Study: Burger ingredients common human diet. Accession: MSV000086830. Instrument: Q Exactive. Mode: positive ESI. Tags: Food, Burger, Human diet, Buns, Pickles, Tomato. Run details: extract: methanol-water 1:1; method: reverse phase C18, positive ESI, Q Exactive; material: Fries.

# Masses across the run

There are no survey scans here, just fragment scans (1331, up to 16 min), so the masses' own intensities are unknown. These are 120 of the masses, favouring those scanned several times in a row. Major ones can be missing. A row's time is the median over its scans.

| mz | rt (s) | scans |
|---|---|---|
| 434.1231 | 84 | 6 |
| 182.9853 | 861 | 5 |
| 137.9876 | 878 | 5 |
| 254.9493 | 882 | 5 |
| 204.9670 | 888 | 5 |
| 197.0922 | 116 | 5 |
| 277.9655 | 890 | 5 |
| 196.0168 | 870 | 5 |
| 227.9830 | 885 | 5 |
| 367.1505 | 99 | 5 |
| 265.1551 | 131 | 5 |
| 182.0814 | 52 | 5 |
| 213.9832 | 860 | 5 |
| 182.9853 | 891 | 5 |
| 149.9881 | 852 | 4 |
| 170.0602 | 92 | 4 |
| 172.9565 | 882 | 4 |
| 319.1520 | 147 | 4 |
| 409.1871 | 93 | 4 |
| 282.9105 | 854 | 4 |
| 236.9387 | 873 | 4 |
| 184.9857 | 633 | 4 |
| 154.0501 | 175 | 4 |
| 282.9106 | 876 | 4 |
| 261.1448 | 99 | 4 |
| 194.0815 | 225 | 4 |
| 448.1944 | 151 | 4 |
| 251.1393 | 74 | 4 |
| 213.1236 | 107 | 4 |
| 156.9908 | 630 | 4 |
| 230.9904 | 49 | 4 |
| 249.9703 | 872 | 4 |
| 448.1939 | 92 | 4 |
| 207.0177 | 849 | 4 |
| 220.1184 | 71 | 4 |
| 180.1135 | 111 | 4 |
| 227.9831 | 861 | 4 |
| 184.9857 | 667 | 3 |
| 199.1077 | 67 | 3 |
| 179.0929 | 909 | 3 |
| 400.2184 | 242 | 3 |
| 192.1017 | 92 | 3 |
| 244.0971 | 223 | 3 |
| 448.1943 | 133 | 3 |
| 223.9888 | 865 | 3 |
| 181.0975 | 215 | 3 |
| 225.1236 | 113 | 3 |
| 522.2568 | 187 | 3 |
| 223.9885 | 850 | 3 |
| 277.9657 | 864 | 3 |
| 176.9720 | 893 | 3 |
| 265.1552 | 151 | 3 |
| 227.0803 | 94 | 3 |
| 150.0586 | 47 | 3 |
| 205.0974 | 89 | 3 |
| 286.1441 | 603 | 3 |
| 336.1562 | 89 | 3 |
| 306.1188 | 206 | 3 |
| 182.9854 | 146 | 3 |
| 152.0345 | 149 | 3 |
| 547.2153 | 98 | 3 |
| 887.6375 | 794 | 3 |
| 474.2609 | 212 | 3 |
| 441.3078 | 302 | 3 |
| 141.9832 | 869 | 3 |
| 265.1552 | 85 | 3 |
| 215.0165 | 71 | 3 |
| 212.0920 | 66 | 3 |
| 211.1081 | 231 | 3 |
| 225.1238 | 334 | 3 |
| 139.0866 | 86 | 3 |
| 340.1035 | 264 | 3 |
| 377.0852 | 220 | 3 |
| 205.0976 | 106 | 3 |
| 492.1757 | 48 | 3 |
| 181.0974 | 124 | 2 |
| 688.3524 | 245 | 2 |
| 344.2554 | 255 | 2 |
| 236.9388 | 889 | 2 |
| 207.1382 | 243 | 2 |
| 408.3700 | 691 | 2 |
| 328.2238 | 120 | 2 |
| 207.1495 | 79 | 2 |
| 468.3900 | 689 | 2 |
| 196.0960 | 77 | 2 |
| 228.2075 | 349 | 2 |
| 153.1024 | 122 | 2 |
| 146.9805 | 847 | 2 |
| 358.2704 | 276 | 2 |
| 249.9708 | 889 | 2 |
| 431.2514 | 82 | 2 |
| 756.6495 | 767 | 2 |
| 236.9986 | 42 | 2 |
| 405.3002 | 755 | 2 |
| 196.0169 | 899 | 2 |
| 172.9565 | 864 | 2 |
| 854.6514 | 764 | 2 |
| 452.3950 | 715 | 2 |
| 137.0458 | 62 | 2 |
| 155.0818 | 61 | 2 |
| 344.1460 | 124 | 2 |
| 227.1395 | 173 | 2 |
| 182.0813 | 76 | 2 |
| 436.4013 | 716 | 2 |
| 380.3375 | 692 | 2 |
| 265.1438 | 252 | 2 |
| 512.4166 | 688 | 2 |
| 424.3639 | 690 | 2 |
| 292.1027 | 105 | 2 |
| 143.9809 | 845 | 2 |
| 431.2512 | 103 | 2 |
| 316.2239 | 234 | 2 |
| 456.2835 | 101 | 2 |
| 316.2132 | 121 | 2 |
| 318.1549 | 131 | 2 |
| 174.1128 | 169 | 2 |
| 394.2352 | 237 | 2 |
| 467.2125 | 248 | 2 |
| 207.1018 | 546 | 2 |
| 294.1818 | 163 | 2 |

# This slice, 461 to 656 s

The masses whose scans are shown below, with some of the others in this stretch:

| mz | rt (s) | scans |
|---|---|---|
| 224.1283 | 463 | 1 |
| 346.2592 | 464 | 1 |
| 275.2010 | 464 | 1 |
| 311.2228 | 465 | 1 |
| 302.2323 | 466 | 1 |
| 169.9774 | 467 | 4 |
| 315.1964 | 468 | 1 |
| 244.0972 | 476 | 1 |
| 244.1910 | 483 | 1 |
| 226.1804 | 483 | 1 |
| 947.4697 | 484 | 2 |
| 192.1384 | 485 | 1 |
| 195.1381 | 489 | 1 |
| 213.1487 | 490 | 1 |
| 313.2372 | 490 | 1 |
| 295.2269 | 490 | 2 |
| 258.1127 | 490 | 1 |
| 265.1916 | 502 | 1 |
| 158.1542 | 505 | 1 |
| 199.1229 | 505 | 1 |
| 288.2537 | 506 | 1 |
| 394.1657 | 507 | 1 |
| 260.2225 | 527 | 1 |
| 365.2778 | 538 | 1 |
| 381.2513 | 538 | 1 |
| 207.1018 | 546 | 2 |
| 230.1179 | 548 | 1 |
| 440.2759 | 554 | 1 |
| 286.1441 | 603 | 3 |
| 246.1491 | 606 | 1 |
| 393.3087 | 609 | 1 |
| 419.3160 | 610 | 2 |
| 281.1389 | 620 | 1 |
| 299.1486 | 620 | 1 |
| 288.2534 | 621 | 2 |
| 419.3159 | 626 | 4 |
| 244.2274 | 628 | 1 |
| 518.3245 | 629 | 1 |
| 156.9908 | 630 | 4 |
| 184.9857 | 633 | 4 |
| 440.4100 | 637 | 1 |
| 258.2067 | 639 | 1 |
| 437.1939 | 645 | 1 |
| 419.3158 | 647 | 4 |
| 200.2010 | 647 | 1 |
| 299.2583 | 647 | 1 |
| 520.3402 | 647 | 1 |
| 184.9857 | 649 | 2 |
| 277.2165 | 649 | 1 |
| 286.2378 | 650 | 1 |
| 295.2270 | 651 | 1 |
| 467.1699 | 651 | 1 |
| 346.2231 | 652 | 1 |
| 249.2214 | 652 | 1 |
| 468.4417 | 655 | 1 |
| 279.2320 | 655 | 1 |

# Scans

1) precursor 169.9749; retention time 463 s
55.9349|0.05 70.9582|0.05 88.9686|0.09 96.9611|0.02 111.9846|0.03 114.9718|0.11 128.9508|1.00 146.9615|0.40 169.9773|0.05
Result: Reads as inorganic or metal-containing ion.

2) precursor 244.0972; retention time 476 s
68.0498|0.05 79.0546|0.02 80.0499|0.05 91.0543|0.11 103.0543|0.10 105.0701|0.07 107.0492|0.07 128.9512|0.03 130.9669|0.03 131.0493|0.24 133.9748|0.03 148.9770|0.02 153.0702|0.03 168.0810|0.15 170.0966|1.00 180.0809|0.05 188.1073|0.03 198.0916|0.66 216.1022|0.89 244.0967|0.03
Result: [M+H]+ of C14H13NO3, probably 2-(2-formylpyrrol-1-yl)-3-phenylpropanoic acid, O=Cc1cccn1C(Cc1ccccc1)C(=O)O.
Peak formulas, by exact mass: 68.0498 C4H6N+; 80.0499 C5H6N+; 91.0543 C7H7+ benzyl/tropylium; 103.0543 C8H7+; 105.0701 C8H9+; 107.0492 C7H7O+; 131.0493 C9H7O+; 168.0810 C12H10N+ (loss of C2H4O3); 170.0966 C12H12N+ (loss of C2H2O3); 180.0809 C13H10N+ (loss of CH2O2 + H2O); 198.0916 C13H12NO+ (loss of CH2O2); 216.1022 C13H14NO2+ (loss of CO); 244.0967 C14H14NO3+ (precursor)
Possible structures for C14H13NO3 [M+H]+ (probability): 0.71 2-(2-formylpyrrol-1-yl)-3-phenylpropanoic acid, O=Cc1cccn1C(Cc1ccccc1)C(=O)O; 0.04 O=C(O)C1=CCC2C(Cc3ccccc3)C(=O)N12; 0.25 other

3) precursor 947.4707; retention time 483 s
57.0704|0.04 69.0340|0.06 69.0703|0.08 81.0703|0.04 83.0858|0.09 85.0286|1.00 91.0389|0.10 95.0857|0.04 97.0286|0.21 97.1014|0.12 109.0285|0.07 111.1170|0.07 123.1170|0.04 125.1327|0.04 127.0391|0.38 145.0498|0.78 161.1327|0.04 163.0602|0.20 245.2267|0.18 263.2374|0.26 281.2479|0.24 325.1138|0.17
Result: Best ion formula, uncertain: C42H75O23+.
Peak formulas, by exact mass: 69.0340 C4H5O+; 69.0703 C5H9+; 83.0858 C6H11+; 85.0286 C4H5O2+; 91.0389 C3H7O3+; 95.0857 C7H11+; 97.0286 C5H5O2+; 97.1014 C7H13+; 109.0285 C6H5O2+; 111.1170 C8H15+; 125.1327 C9H17+; 127.0391 C6H7O3+; 145.0498 C6H9O4+; 161.1327 C12H17+; 163.0602 C6H11O5+; 245.2267 C18H29+; 263.2374 C18H31O+; 281.2479 C18H33O2+; 325.1138 C12H21O10+

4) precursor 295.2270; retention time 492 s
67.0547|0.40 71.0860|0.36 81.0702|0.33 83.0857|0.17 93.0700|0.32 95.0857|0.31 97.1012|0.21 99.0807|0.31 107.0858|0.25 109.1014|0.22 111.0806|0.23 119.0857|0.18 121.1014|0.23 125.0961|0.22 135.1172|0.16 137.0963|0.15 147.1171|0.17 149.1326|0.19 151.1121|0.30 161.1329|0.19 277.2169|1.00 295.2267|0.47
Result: The ion is C18H31O3+.
Peak formulas, by exact mass: 67.0547 C5H7+; 71.0860 C5H11+; 81.0702 C6H9+; 83.0857 C6H11+; 93.0700 C7H9+; 95.0857 C7H11+; 97.1012 C7H13+; 99.0807 C6H11O+; 107.0858 C8H11+; 109.1014 C8H13+; 111.0806 C7H11O+; 119.0857 C9H11+; 121.1014 C9H13+; 125.0961 C8H13O+; 135.1172 C10H15+; 137.0963 C9H13O+; 147.1171 C11H15+; 149.1326 C11H17+; 151.1121 C10H15O+; 161.1329 C12H17+; 277.2169 C18H29O2+ (loss of H2O); 295.2267 C18H31O3+ (precursor)

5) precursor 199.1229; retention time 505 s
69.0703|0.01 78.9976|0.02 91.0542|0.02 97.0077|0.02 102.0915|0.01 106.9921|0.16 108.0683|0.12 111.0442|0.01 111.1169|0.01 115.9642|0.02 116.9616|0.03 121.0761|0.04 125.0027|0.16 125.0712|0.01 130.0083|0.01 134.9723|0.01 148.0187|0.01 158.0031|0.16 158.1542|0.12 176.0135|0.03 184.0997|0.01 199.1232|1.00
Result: Precursor loses C6H6 to 121.0761. Small ions: 121.0761 C7H9N2+, 91.0542 C7H7+, 69.0703 C5H9+. Formula: undetermined. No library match.

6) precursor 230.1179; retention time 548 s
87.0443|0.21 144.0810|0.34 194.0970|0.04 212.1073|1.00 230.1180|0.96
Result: Likely formula C14H15NO2 ([M+H]+, ion C14H16NO2+).
Peak formulas, by exact mass: 87.0443 C4H7O2+; 144.0810 C10H10N+ (loss of C4H6O2); 212.1073 C14H14NO+ (loss of H2O); 230.1180 C14H16NO2+ (precursor)
Possible structures for C14H15NO2 [M+H]+ (probability): 0.28 4-(naphthalen-2-ylamino)butanoic acid, O=C(O)CCCNc1ccc2ccccc2c1; 0.19 4-(naphthalen-1-ylamino)butanoic acid, O=C(O)CCCNc1cccc2ccccc12; 0.53 other

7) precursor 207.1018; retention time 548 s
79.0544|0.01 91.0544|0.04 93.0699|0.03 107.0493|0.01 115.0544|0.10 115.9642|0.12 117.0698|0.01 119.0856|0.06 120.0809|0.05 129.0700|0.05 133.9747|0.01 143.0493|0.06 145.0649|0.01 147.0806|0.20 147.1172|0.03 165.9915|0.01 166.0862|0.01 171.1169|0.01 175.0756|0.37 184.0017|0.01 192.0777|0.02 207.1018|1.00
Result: Precursor loses CH4O to 175.0756, C2H4O2 to 147.0806. Small ions: 147.1172 C11H15+, 129.0700 C10H9+, 119.0856 C9H11+, 115.0544 C9H7+, 93.0699 C7H9+, 91.0544 C7H7+. Formula: undetermined. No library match.

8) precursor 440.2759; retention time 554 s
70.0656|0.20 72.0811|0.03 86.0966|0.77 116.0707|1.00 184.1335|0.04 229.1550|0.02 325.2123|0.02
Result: Likely formula C22H37N3O6 ([M+H]+, ion C22H38N3O6+). Class: Carboxylic acids and derivatives.
Peak formulas, by exact mass: 70.0656 C4H8N+; 86.0966 C5H12N+; 116.0707 C5H10NO2+

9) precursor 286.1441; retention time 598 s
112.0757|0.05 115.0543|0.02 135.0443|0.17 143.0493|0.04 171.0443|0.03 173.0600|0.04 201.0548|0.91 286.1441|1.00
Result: [M+H]+, C17H19NO3, O=C(C=CC=Cc1ccc2c(c1)OCO2)N1CCCCC1, Piperine [level 2]. Belongs to Alkaloids and derivatives.
Peak formulas, by exact mass: 112.0757 C6H10NO+ (*C(=O)N1CCCCC1); 115.0543 C9H7+; 135.0443 C8H7O2+; 143.0493 C10H7O+; 171.0443 C11H7O2+; 173.0600 C11H9O2+ (*C=CC=Cc1ccc2c(c1)OCO2); 201.0548 C12H9O3+ (*C(=O)C=CC=Cc1ccc2c(c1)OCO2); 286.1441 C17H20NO3+ (precursor)

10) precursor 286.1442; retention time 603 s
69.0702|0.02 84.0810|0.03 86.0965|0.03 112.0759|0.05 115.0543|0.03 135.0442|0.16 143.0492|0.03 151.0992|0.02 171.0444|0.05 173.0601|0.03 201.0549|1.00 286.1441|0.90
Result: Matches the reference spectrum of Piperine. Formula C17H19NO3, ion [M+H]+, structure O=C(C=CC=Cc1ccc2c(c1)OCO2)N1CCCCC1. Compound class: Alkaloids and derivatives.
Peak formulas, by exact mass: 84.0810 C5H10N+ tetrahydropyridinium (piperidine type); 86.0965 C5H12N+ (*N1CCCCC1); 112.0759 C6H10NO+ (*C(=O)N1CCCCC1); 115.0543 C9H7+; 135.0442 C8H7O2+; 143.0492 C10H7O+; 171.0444 C11H7O2+; 173.0601 C11H9O2+ (*C=CC=Cc1ccc2c(c1)OCO2); 201.0549 C12H9O3+ (*C(=O)C=CC=Cc1ccc2c(c1)OCO2); 286.1441 C17H20NO3+ (precursor)

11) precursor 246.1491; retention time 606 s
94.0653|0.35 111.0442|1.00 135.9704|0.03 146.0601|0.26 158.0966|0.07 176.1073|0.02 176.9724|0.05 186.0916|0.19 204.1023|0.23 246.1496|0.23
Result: Likely formula C15H19NO2 ([M+H]+, ion C15H20NO2+).
Peak formulas, by exact mass: 94.0653 C6H8N+; 111.0442 C6H7O2+; 146.0601 C9H8NO+; 158.0966 C11H12N+ (loss of C4H8O2); 186.0916 C12H12NO+ (loss of C3H8O); 204.1023 C12H14NO2+ (loss of C3H6); 246.1496 C15H20NO2+ (precursor)

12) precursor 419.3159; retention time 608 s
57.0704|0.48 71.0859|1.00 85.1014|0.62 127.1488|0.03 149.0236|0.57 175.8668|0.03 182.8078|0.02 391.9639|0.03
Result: Formula only (level 4): C26H42O4, [M+H]+.
Peak formulas, by exact mass: 57.0704 C4H9+; 71.0859 C5H11+; 85.1014 C6H13+; 149.0236 C8H5O3+

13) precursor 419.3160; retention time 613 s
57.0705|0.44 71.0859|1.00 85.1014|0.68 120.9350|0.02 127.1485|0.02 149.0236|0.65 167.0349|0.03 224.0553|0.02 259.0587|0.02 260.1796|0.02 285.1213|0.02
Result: Formula only (level 4): C26H42O4, [M+H]+.
Peak formulas, by exact mass: 57.0705 C4H9+; 71.0859 C5H11+; 85.1014 C6H13+; 149.0236 C8H5O3+

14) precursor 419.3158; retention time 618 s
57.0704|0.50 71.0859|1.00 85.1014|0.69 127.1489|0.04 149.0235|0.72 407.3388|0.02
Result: Formula C26H42O4 ([M+H]+), rings plus double bonds: 6. No structure assigned.
Peak formulas, by exact mass: 57.0704 C4H9+; 71.0859 C5H11+; 85.1014 C6H13+; 149.0235 C8H5O3+

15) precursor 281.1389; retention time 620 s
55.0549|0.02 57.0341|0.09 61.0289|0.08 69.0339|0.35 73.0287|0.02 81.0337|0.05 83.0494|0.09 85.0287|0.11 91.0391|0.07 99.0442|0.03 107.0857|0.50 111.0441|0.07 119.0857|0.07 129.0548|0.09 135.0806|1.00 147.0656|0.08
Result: The ion is C15H21O5+.
Peak formulas, by exact mass: 57.0341 C3H5O+; 61.0289 C2H5O2+; 69.0339 C4H5O+; 81.0337 C5H5O+; 83.0494 C5H7O+; 85.0287 C4H5O2+; 91.0391 C3H7O3+; 107.0857 C8H11+; 111.0441 C6H7O2+; 119.0857 C9H11+; 129.0548 C6H9O3+; 135.0806 C9H11O+; 147.0656 C6H11O4+
Possible structures for C15H22O6 [M+H-H2O]+ (probability): 0.27 Cc1ccc(C2OC(CO)C(O)C(C(O)CO)O2)cc1C; 0.09 Cc1ccc(C2OCC(O)C(C(O)C(O)CO)O2)cc1C; 0.07 Cc1ccc(C2OCC(O)C(C(O)C(O)CO)O2)c(C)c1; 0.57 other

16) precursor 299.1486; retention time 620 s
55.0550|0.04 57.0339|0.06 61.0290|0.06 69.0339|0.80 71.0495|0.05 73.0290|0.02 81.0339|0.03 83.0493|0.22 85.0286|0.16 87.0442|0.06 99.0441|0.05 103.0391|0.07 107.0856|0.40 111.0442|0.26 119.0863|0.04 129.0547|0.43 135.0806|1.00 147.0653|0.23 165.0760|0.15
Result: Likely formula C15H22O6 ([M+H]+, ion C15H23O6+).
Peak formulas, by exact mass: 55.0550 C4H7+; 57.0339 C3H5O+; 61.0290 C2H5O2+; 69.0339 C4H5O+; 71.0495 C4H7O+; 83.0493 C5H7O+; 85.0286 C4H5O2+; 87.0442 C4H7O2+; 99.0441 C5H7O2+; 103.0391 C4H7O3+; 107.0856 C8H11+; 111.0442 C6H7O2+; 129.0547 C6H9O3+; 135.0806 C9H11O+; 147.0653 C6H11O4+; 165.0760 C6H13O5+
Possible structures for C15H22O6 [M+H]+ (probability): 0.14 Cc1ccc(C2OCC(O)C(C(O)C(O)CO)O2)cc1C; 0.11 Cc1ccc(C2OC(CO)C(O)C(C(O)CO)O2)cc1C; 0.05 Cc1ccc(C2OCC(O)C(C(O)C(O)CO)O2)c(C)c1; 0.70 other

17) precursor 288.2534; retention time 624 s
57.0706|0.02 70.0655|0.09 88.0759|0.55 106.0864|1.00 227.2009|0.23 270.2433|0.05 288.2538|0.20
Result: Level 2: Lauryl diethanolamide | C16H33NO3 | [M+H]+ | CCCCCCCCCCCC(=O)N(CCO)CCO Branching and double-bond position are not determined by this spectrum. Belongs to Lipids and lipid-like molecules / Fatty Acyls.
Peak formulas, by exact mass: 70.0655 C4H8N+; 88.0759 C4H10NO+; 106.0864 C4H12NO2+; 227.2009 C14H27O2+ (loss of C2H7NO); 270.2433 C16H32NO2+ (loss of H2O); 288.2538 C16H34NO3+ (precursor)

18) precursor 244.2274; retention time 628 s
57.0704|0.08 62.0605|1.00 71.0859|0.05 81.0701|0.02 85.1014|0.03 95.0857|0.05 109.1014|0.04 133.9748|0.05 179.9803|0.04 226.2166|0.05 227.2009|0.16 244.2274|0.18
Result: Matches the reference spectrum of N-lauroylethanolamine. Formula C14H29NO2, ion [M+H]+, structure CCCCCCCCCCCC(=O)NCCO. Chain isomers are possible. Class: Organic nitrogen compounds > Organonitrogen compounds.
Peak formulas, by exact mass: 57.0704 C4H9+; 62.0605 C2H8NO+; 71.0859 C5H11+; 81.0701 C6H9+; 95.0857 C7H11+; 109.1014 C8H13+; 226.2166 C14H28NO+ (loss of H2O); 227.2009 C14H27O2+ (loss of NH3); 244.2274 C14H30NO2+ (precursor)

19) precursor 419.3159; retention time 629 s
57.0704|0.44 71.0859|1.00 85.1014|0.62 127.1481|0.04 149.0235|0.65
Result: Precursor ion composition C26H43O4+; no structure assigned.
Peak formulas, by exact mass: 57.0704 C4H9+; 71.0859 C5H11+; 85.1014 C6H13+; 149.0235 C8H5O3+

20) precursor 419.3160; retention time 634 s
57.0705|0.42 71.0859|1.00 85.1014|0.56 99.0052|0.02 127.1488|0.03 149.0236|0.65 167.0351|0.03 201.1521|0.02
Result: Best formula C26H42O4 as [M+H]+; not identified further.
Peak formulas, by exact mass: 57.0705 C4H9+; 71.0859 C5H11+; 85.1014 C6H13+; 149.0236 C8H5O3+

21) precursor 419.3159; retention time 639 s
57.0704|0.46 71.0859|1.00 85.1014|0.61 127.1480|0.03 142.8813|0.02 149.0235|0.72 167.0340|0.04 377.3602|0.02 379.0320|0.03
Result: Formula only (level 4): C26H42O4, [M+H]+.
Peak formulas, by exact mass: 57.0704 C4H9+; 71.0859 C5H11+; 85.1014 C6H13+; 149.0235 C8H5O3+

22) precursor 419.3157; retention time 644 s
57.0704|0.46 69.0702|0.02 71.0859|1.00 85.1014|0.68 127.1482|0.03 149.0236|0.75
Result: Formula only (level 4): C26H42O4, [M+H]+.
Peak formulas, by exact mass: 57.0704 C4H9+; 71.0859 C5H11+; 85.1014 C6H13+; 149.0236 C8H5O3+

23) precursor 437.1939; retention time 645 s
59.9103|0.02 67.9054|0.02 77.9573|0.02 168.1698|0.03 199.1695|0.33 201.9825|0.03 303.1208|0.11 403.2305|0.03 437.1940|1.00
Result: Likely formula C24H30O6 ([M+Na]+, ion C24H30NaO6+).
Peak formulas, by exact mass: 199.1695 C12H23O2+; 303.1208 C15H20NaO5+; 437.1940 C24H30NaO6+ (precursor)
Possible structures for C24H30O6 [M+Na]+ (probability): 0.16 Eplerenone, COC(=O)C1CC2=CC(=O)CCC2(C)C23OC2CC2(C)C(CCC24CCC(=O)O4)C13; 0.84 other

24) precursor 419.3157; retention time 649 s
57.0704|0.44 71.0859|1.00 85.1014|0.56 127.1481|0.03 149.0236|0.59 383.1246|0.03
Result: Formula only (level 4): C26H42O4, [M+H]+.
Peak formulas, by exact mass: 57.0704 C4H9+; 71.0859 C5H11+; 85.1014 C6H13+; 149.0236 C8H5O3+

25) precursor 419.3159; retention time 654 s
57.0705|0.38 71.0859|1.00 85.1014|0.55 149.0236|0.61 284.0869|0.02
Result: Best formula C26H42O4 as [M+H]+; not identified further.
Peak formulas, by exact mass: 57.0705 C4H9+; 71.0859 C5H11+; 85.1014 C6H13+; 149.0236 C8H5O3+

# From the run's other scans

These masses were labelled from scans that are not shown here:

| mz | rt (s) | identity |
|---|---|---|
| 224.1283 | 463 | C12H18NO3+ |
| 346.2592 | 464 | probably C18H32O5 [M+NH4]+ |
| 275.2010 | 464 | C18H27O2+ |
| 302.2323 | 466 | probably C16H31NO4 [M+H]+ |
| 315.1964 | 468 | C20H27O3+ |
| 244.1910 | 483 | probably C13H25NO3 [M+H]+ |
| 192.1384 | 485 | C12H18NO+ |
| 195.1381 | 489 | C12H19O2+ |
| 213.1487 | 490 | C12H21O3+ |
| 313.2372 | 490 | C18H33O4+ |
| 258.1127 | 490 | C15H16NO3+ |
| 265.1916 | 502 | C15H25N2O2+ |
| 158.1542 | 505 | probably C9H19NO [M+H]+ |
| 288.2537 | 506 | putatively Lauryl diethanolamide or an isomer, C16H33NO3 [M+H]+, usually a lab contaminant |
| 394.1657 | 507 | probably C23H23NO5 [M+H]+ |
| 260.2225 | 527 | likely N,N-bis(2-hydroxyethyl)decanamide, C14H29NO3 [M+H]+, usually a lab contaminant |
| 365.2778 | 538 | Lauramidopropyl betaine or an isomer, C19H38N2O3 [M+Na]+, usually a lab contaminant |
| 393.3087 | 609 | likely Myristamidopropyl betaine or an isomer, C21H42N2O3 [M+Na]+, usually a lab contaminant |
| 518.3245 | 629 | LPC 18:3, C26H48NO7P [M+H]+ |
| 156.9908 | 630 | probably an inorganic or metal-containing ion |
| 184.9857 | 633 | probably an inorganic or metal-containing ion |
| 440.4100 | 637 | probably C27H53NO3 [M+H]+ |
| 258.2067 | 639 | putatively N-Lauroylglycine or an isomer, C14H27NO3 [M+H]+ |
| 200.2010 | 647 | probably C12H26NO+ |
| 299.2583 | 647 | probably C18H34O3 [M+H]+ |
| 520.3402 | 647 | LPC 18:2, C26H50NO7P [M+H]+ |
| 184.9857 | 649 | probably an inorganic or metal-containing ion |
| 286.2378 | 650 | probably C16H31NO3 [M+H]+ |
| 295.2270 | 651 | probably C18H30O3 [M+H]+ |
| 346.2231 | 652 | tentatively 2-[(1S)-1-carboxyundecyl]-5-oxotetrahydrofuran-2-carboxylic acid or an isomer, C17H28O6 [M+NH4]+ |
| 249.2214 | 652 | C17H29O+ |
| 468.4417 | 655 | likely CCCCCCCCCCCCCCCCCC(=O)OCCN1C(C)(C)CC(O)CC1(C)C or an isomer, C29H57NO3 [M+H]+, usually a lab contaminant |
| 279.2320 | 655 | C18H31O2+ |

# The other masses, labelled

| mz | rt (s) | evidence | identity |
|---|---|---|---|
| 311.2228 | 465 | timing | probably [M+H-H2O]+ of the molecule that gives 346.2592 (C18H32O5) |
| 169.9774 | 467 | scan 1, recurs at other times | probably an inorganic or metal-containing ion (perhaps background, or a peak's tail) |
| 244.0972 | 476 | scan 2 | likely 2-(2-formylpyrrol-1-yl)-3-phenylpropanoic acid, C14H13NO3 [M+H]+ |
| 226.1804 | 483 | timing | probably [M+H-H2O]+ of the molecule that gives 244.1910 (C13H25NO3) |
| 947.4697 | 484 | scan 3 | tentatively C42H75O23+ |
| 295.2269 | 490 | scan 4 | C18H31O3+ |
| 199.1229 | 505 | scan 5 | no label |
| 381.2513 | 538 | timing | probably [M+K]+ of the molecule that gives 365.2778 (Lauramidopropyl betaine or an isomer), usually a lab contaminant |
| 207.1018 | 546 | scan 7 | no label |
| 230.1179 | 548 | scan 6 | probably C14H15NO2 [M+H]+ |
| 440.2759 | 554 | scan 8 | probably C22H37N3O6 [M+H]+ |
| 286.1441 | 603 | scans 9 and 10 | putatively Piperine, C17H19NO3 [M+H]+ |
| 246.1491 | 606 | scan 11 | probably C15H19NO2 [M+H]+ |
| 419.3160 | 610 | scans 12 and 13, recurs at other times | probably C26H42O4 [M+H]+ (perhaps background, or a peak's tail) |
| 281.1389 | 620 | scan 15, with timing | probably [M+H-H2O]+ of the molecule that gives 299.1486 (C15H22O6) |
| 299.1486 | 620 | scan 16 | probably C15H22O6 [M+H]+ |
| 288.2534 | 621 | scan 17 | putatively Lauryl diethanolamide or an isomer, C16H33NO3 [M+H]+, usually a lab contaminant |
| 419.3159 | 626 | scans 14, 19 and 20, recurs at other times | probably C26H42O4 [M+H]+ (perhaps background, or a peak's tail) |
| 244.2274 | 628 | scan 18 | putatively N-lauroylethanolamine or an isomer, C14H29NO2 [M+H]+ |
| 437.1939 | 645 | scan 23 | probably C24H30O6 [M+Na]+ |
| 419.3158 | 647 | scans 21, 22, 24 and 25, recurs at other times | probably C26H42O4 [M+H]+ (perhaps background, or a peak's tail) |
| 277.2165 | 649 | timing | probably [M+H-H2O]+ of the molecule that gives 295.2270 (C18H30O3) |
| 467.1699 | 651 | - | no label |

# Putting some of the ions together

- At 464 s, 2 masses probably come from one molecule, C18H32O5: 346.2592 [M+NH4]+ and 311.2228 [M+H-H2O]+.
- At 483 s, 2 masses probably come from one molecule, C13H25NO3: 244.1910 [M+H]+ and 226.1804 [M+H-H2O]+.
- At 538 s, 2 masses probably come from one molecule, Lauramidopropyl betaine or an isomer (C19H38N2O3), usually a lab contaminant: 365.2778 [M+Na]+ and 381.2513 [M+K]+.
- At 620 s, 2 masses probably come from one molecule, C15H22O6: 299.1486 [M+H]+ and 281.1389 [M+H-H2O]+.
- At 651 s, 2 masses probably come from one molecule, C18H30O3: 295.2270 [M+H]+ and 277.2165 [M+H-H2O]+.